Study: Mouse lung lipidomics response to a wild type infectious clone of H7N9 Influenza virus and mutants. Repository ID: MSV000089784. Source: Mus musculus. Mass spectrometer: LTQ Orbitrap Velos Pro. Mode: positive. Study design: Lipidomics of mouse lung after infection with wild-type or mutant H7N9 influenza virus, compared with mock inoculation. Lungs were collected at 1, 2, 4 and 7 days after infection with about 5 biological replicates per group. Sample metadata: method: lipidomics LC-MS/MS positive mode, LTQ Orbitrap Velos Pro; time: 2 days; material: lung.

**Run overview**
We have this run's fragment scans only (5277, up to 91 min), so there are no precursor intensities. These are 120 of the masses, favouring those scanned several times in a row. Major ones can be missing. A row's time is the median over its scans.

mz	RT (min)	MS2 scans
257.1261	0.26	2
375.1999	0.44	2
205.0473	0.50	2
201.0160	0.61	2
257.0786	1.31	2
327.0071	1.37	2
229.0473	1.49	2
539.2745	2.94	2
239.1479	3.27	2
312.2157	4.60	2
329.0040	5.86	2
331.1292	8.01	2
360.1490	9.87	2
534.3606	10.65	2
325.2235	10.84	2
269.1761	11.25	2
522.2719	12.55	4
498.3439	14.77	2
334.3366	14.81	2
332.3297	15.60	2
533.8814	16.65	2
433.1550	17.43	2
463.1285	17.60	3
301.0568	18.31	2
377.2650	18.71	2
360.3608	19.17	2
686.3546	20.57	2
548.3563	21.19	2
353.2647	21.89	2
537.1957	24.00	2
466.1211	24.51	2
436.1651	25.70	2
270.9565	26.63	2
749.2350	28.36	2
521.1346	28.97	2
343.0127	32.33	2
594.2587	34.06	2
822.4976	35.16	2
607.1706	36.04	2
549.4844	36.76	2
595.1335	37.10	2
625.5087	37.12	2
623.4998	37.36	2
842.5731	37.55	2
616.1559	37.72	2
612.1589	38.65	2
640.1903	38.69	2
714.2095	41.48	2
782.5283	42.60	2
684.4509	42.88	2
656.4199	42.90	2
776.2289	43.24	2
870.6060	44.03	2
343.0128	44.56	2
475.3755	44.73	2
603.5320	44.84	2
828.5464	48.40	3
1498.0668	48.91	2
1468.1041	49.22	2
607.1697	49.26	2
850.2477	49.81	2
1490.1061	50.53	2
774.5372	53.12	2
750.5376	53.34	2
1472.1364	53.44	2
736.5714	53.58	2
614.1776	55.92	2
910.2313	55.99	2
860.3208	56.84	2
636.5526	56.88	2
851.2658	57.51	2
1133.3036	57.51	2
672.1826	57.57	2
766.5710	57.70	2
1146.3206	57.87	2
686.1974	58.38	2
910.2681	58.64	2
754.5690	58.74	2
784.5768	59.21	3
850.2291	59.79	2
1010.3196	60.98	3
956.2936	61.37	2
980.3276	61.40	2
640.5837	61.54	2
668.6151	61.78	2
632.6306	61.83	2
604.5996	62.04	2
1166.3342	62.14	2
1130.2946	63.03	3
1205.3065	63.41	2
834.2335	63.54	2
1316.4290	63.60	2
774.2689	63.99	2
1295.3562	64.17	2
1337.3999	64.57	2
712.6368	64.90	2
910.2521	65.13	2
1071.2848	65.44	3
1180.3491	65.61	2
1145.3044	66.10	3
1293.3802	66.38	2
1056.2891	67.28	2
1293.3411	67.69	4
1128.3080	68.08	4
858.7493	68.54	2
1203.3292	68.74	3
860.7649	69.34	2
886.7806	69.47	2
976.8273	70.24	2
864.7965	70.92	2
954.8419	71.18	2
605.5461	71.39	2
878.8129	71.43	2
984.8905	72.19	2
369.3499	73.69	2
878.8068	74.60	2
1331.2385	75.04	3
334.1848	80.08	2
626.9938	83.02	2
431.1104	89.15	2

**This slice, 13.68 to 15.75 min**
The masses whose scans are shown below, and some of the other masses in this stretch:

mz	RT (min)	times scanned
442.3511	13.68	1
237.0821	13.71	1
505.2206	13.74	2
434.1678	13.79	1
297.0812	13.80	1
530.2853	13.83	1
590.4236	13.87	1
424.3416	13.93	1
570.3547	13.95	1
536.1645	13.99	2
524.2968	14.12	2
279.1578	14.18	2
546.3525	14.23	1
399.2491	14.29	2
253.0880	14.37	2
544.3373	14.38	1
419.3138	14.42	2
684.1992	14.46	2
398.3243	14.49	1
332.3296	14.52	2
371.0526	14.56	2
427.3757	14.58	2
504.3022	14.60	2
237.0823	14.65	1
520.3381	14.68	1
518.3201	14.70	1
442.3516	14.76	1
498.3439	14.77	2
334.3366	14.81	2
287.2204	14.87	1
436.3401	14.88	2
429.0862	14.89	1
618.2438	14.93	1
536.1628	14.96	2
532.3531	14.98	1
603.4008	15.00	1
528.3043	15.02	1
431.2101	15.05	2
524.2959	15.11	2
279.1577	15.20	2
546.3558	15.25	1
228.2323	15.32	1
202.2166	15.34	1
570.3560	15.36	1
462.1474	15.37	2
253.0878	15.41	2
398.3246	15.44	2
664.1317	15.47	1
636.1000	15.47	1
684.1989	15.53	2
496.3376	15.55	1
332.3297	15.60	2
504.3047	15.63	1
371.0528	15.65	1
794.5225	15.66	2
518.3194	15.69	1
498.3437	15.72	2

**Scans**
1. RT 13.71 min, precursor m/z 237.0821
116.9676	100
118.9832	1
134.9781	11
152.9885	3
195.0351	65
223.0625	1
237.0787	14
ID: Reads as inorganic or metal-containing ion. Estimated probability 0.93.

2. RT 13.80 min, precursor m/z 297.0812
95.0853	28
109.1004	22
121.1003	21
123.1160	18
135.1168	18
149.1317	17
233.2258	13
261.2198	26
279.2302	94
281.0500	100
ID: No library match. No confident formula. Fragments with one fitting formula: 95.0853 C7H11+.

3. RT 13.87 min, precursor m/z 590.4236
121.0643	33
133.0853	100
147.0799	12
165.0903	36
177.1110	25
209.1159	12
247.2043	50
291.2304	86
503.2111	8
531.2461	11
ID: [M+NH4]+ of C31H56O9; a weak lead is CCCCCCCCCc1ccc(OCCOCCOCCOCCOCCOCCOCCOCCO)cc1 or something close to it. Estimated probability 0.52. Likely class: Phenol ethers.
Structure candidates for C31H56O9 [M+NH4]+, most likely first:
CCCCCCCCCc1ccc(OCCOCCOCCOCCOCCOCCOCCOCCO)cc1 0.25
CCCCCCC(C)(C)c1ccc(OCCOCCOCCOCCOCCOCCOCCOCCO)cc1 0.08
CCCCC(CCCC)c1ccc(OCCOCCOCCOCCOCCOCCOCCOCCO)cc1 0.04
CCC(C)CCC(CC)c1ccc(OCCOCCOCCOCCOCCOCCOCCOCCO)cc1 0.04
something else 0.59

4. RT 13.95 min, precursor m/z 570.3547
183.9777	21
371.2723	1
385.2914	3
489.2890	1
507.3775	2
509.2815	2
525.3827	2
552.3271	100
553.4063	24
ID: Tentative composition C30H53NO7P+. This scan alone may not settle the call. Much of the strong signal is not assigned to this ion.

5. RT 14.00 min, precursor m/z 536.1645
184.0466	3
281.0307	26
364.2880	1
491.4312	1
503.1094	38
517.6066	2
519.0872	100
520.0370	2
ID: Reads as siloxane background ion. This scan alone may not settle the call. Estimated probability 0.93.

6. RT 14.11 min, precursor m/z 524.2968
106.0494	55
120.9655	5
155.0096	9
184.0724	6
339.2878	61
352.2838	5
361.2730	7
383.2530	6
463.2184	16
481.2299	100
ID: Composition C24H47NO9P+; not identified further. Much of the strong signal is not assigned to this ion.

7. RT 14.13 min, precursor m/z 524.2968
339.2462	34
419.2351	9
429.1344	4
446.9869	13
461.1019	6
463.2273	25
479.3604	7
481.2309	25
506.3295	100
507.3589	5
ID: Composition C24H47NO9P+; not identified further. This scan alone may not settle the call. Much of the strong signal is not assigned to this ion.

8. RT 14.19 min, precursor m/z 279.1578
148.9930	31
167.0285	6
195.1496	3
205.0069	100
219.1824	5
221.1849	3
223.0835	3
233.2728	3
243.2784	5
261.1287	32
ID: Composition C16H23O4+; not identified further. This scan alone may not settle the call. Much of the strong signal is not assigned to this ion.

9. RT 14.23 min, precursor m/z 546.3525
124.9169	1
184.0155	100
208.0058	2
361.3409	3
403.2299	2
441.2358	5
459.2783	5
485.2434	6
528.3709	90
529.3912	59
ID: Tentative composition C28H53NO7P+. This scan alone may not settle the call. Much of the strong signal is not assigned to this ion.

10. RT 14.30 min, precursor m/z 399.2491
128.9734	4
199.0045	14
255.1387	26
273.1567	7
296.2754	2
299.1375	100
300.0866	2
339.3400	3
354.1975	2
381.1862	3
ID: Composition C18H40O7P+; not identified further. This scan alone may not settle the call. Much of the strong signal is not assigned to this ion.

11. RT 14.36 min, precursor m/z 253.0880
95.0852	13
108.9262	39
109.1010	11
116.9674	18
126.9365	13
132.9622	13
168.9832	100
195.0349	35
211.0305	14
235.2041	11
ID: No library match. No confident formula. Fragments with one fitting formula: 109.1010 C8H13+, 95.0852 C7H11+.

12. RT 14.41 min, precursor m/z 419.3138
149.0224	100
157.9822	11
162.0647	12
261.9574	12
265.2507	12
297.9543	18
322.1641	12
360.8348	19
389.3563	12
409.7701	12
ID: Tentative composition C26H43O4+.

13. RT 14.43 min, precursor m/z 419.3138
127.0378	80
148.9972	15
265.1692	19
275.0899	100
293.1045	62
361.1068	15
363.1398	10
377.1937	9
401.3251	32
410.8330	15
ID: Tentative composition C26H43O4+. Much of the strong signal is not assigned to this ion.

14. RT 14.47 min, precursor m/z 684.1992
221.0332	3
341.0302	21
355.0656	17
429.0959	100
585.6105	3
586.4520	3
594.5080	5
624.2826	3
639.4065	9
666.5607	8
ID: Reads as siloxane background ion. This scan alone may not settle the call. Estimated probability 0.93.

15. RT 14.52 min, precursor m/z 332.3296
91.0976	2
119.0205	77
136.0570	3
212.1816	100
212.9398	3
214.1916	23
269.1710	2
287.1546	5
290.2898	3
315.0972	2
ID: Composition C23H42N+; not identified further. This scan alone may not settle the call. Much of the strong signal is not assigned to this ion.

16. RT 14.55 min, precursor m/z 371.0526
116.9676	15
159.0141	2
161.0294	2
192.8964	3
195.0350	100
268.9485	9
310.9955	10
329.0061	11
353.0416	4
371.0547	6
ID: Reads as metal adduct ion. Estimated probability 0.78.

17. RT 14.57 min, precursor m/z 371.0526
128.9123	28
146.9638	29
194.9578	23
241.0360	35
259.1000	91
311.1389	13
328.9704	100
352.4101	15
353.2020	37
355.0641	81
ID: Reads as metal adduct ion. This scan alone may not settle the call. Estimated probability 0.76.

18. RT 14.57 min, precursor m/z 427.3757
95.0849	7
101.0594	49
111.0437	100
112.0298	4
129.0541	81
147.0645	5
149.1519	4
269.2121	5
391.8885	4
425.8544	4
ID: Ion C26H51O4+, likely [M+H]+ of C26H50O4; structure open. Estimated probability 0.98.
Structure candidates for C26H50O4 [M+H]+, most likely first:
bis(8-methylnonyl) hexanedioate, CC(C)CCCCCCCOC(=O)CCCCC(=O)OCCCCCCCC(C)C 0.21
didecyl hexanedioate, CCCCCCCCCCOC(=O)CCCCC(=O)OCCCCCCCCCC 0.08
bis(5-methyl-2-propan-2-ylhexyl) hexanedioate, CC(C)CCC(COC(=O)CCCCC(=O)OCC(CCC(C)C)C(C)C)C(C)C 0.03
something else 0.68

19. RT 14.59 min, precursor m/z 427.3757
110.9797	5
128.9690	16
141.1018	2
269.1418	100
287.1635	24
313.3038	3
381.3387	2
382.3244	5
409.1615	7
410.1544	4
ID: Composition C26H51O4+; not identified further. This scan alone may not settle the call. Much of the strong signal is not assigned to this ion.

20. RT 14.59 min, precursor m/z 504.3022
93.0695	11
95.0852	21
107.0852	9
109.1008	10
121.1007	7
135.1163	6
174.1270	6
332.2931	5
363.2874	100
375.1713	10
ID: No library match. No confident formula. Fragments with one fitting formula: 121.1007 C9H13+, 109.1008 C8H13+, 107.0852 C8H11+, 95.0852 C7H11+, 93.0695 C7H9+.

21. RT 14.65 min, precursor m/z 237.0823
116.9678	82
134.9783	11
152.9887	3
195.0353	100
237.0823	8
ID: Reads as inorganic or metal-containing ion. Estimated probability 0.93.

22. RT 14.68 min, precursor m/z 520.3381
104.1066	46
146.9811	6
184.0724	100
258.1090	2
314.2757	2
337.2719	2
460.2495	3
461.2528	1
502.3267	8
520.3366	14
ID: Ion C26H51NO7P+, likely [M+H]+ of C26H50NO7P; structure open. Estimated probability 0.96. Likely class: Glycerophospholipids.

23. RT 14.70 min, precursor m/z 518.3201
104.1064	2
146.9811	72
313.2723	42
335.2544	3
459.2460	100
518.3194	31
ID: Ion C24H50NNaO7P+, likely [M+Na]+ of C24H50NO7P; structure open. Estimated probability 1.00.

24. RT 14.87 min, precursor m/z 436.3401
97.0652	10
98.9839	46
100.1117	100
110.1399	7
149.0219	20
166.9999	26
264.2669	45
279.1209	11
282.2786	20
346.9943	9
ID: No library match. No confident formula. Fragments with one fitting formula: 100.1117 C6H14N+, 97.0652 C6H9O+.

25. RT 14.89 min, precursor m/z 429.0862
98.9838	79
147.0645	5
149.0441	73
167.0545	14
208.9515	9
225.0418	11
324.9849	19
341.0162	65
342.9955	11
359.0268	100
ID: Reads as siloxane background ion. Estimated probability 0.95.

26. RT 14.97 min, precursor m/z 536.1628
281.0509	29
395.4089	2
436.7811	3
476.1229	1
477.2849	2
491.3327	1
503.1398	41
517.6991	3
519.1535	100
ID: Reads as siloxane background ion. This scan alone may not settle the call. Estimated probability 0.93.

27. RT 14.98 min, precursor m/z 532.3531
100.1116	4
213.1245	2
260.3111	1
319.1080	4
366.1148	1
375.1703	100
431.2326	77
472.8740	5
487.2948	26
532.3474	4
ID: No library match. Formula candidates: C31H51NO4P+ 0.08. Precursor loses C2H7N to 487.2948.

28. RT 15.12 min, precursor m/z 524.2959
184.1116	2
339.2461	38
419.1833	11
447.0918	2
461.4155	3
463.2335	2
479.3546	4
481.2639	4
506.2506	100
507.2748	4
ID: Composition C24H47NO9P+; not identified further. This scan alone may not settle the call. Much of the strong signal is not assigned to this ion.

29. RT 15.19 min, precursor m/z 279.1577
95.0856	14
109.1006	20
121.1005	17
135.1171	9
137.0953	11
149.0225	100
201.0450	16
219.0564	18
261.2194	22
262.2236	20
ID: Ion C16H23O4+, likely [M+H]+ of C16H22O4; structure open. Estimated probability 0.84. Likely class: Benzene and substituted derivatives.
Structure candidates for C16H22O4 [M+H]+, most likely first:
Dibutyl phthalate, CCCCOC(=O)c1ccccc1C(=O)OCCCC 0.09
Diisobutyl phthalate, CC(C)COC(=O)c1ccccc1C(=O)OCC(C)C 0.03
something else 0.88

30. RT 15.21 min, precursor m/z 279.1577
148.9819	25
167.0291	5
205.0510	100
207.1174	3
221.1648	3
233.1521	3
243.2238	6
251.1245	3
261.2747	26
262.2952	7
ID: Composition C16H23O4+; not identified further. This scan alone may not settle the call. Much of the strong signal is not assigned to this ion.

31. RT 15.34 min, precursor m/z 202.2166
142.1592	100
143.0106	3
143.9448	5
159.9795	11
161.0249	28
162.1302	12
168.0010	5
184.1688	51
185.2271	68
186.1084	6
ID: Tentative composition C12H28NO+. This scan alone may not settle the call. Much of the strong signal is not assigned to this ion.

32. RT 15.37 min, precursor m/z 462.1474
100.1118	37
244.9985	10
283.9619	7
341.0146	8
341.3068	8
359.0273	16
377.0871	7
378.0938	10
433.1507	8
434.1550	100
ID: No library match. No confident formula. Precursor loses CO to 434.1550. Fragments with one fitting formula: 100.1118 C6H14N+.

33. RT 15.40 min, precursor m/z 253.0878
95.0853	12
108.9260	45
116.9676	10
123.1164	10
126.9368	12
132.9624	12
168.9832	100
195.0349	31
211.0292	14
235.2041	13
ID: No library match. No confident formula. Fragments with one fitting formula: 123.1164 C9H15+, 95.0853 C7H11+.

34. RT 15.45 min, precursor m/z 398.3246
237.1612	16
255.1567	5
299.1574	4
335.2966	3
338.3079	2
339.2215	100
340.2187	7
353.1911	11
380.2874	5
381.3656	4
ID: Composition C23H44NO4+; not identified further. This scan alone may not settle the call. Much of the strong signal is not assigned to this ion.

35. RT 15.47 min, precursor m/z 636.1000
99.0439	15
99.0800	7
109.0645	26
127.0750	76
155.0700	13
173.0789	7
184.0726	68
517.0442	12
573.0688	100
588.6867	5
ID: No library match. No confident formula. Fragments with one fitting formula: 155.0700 C8H11O3+, 99.0439 C5H7O2+.

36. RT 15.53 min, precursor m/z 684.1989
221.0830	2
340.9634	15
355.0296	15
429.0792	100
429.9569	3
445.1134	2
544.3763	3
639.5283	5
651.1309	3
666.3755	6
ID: Reads as siloxane background ion. This scan alone may not settle the call. Estimated probability 0.93.

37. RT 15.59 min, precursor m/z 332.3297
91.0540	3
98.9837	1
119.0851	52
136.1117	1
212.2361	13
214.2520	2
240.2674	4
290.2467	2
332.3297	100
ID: [M]+ of C23H42N; a weak lead is dodecyl-[(4-ethylphenyl)methyl]-dimethylazanium, CCCCCCCCCCCC[N+](C)(C)Cc1ccc(CC)cc1 or something close to it. Estimated probability 0.52. Likely class: Benzene and substituted derivatives.
Structure candidates for C23H42N [M]+, most likely first:
dodecyl-[(4-ethylphenyl)methyl]-dimethylazanium, CCCCCCCCCCCC[N+](C)(C)Cc1ccc(CC)cc1 0.42
something else 0.58

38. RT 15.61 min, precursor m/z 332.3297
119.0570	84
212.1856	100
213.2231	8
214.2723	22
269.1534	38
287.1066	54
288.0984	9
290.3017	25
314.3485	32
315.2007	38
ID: Composition C23H42N+; not identified further. This scan alone may not settle the call. Much of the strong signal is not assigned to this ion.

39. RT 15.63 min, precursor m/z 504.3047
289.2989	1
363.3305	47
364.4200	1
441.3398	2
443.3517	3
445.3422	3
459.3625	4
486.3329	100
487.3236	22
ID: Tentative composition C25H47NO7P+. This scan alone may not settle the call. Much of the strong signal is not assigned to this ion.

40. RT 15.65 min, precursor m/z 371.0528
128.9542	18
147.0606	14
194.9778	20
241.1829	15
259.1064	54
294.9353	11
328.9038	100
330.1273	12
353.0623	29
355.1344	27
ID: Reads as metal adduct ion. This scan alone may not settle the call. Estimated probability 0.74.

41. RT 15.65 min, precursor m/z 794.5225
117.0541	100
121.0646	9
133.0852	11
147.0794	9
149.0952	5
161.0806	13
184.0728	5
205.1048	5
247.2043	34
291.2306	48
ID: [M+NH4]+ of C40H72O14; a weak lead is CCCCCCCCCc1ccc(OCCOCCOCCOCCOCCOCCOCCOCCOCCOCCOCCOCC(=O)OC)cc1 or something close to it. Estimated probability 0.52.
Structure candidates for C40H72O14 [M+NH4]+, most likely first:
CCCCCCCCCc1ccc(OCCOCCOCCOCCOCCOCCOCCOCCOCCOCCOCCOCC(=O)OC)cc1 0.28
CCCCCCCCCc1ccc(OCCOCCOCCOCCOCCOCCOCCOCCOCCOCCOCCOCCC(=O)O)cc1 0.14
something else 0.58

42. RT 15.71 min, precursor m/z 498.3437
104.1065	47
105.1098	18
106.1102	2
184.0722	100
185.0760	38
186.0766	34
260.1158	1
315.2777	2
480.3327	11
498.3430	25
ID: Tentative composition C24H51NO7P+. Estimated probability 0.86. Likely class: Glycerophospholipids. What was isolated is the M+2 isotope of that ion.

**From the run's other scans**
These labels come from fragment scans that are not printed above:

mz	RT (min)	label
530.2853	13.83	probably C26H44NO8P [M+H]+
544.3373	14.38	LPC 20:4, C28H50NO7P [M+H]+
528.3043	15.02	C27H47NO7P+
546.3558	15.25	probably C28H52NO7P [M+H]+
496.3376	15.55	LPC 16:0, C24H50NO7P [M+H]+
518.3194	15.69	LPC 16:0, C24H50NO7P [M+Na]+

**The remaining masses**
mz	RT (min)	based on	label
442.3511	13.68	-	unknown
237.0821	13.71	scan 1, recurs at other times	probably an inorganic or metal-containing ion (perhaps background, or a peak's tail)
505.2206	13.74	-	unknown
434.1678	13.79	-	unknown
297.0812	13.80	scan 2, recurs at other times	unknown (perhaps background, or a peak's tail)
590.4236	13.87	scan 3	tentatively CCCCCCCCCc1ccc(OCCOCCOCCOCCOCCOCCOCCOCCO)cc1 or an isomer, C31H56O9 [M+NH4]+, usually a lab contaminant
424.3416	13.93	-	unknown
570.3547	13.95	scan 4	tentatively C30H53NO7P+ (the spectrum may be mixed)
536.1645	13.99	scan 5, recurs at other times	probably a siloxane background ion (perhaps background, or a peak's tail)
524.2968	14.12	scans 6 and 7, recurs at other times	probably C24H47NO9P+ (the spectrum may be mixed) (perhaps background, or a peak's tail)
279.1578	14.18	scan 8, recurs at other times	probably C16H23O4+ (the spectrum may be mixed) (perhaps background, or a peak's tail)
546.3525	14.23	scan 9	tentatively C28H53NO7P+ (the spectrum may be mixed)
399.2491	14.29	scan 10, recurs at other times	probably C18H40O7P+ (the spectrum may be mixed) (perhaps background, or a peak's tail)
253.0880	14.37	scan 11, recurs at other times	unknown (perhaps background, or a peak's tail)
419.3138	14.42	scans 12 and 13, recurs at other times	tentatively C26H43O4+ (perhaps background, or a peak's tail)
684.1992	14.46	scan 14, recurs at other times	probably a siloxane background ion (perhaps background, or a peak's tail)
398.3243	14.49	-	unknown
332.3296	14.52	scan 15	probably C23H42N+ (the spectrum may be mixed)
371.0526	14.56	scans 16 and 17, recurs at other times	probably a metal adduct ion (perhaps background, or a peak's tail)
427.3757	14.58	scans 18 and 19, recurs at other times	probably C26H50O4 [M+H]+ (perhaps background, or a peak's tail)
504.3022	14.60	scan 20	unknown
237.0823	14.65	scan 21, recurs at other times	probably an inorganic or metal-containing ion (perhaps background, or a peak's tail)
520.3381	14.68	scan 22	probably C26H50NO7P [M+H]+
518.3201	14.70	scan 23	probably C24H50NO7P [M+Na]+
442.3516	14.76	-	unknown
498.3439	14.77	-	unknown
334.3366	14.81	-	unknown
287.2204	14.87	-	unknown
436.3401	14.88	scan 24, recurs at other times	unknown (perhaps background, or a peak's tail)
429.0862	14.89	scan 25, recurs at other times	probably a siloxane background ion (perhaps background, or a peak's tail)
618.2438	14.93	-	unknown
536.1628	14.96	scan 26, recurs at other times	probably a siloxane background ion (perhaps background, or a peak's tail)
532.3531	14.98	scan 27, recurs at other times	unknown (perhaps background, or a peak's tail)
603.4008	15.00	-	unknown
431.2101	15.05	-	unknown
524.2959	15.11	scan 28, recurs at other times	probably C24H47NO9P+ (the spectrum may be mixed) (perhaps background, or a peak's tail)
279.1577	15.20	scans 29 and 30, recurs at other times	probably C16H22O4 [M+H]+ (perhaps background, or a peak's tail)
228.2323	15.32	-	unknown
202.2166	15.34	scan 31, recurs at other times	tentatively C12H28NO+ (the spectrum may be mixed) (perhaps background, or a peak's tail)
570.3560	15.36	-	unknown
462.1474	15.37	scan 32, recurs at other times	unknown (perhaps background, or a peak's tail)
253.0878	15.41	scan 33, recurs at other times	unknown (perhaps background, or a peak's tail)
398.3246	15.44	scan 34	probably C23H44NO4+ (the spectrum may be mixed)
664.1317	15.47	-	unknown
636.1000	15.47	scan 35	unknown
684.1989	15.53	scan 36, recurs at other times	probably a siloxane background ion (perhaps background, or a peak's tail)
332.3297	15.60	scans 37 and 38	tentatively dodecyl-[(4-ethylphenyl)methyl]-dimethylazanium or an isomer, C23H42N [M]+, usually a lab contaminant
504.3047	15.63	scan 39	tentatively C25H47NO7P+ (the spectrum may be mixed)
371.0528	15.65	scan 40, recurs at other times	probably a metal adduct ion (perhaps background, or a peak's tail)
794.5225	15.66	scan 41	tentatively CCCCCCCCCc1ccc(OCCOCCOCCOCCOCCOCCOCCOCCOCCOCCOCCOCC(=O)OC)cc1 or an isomer, C40H72O14 [M+NH4]+, usually a lab contaminant
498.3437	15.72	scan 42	perhaps an isotope peak of C24H51NO7P+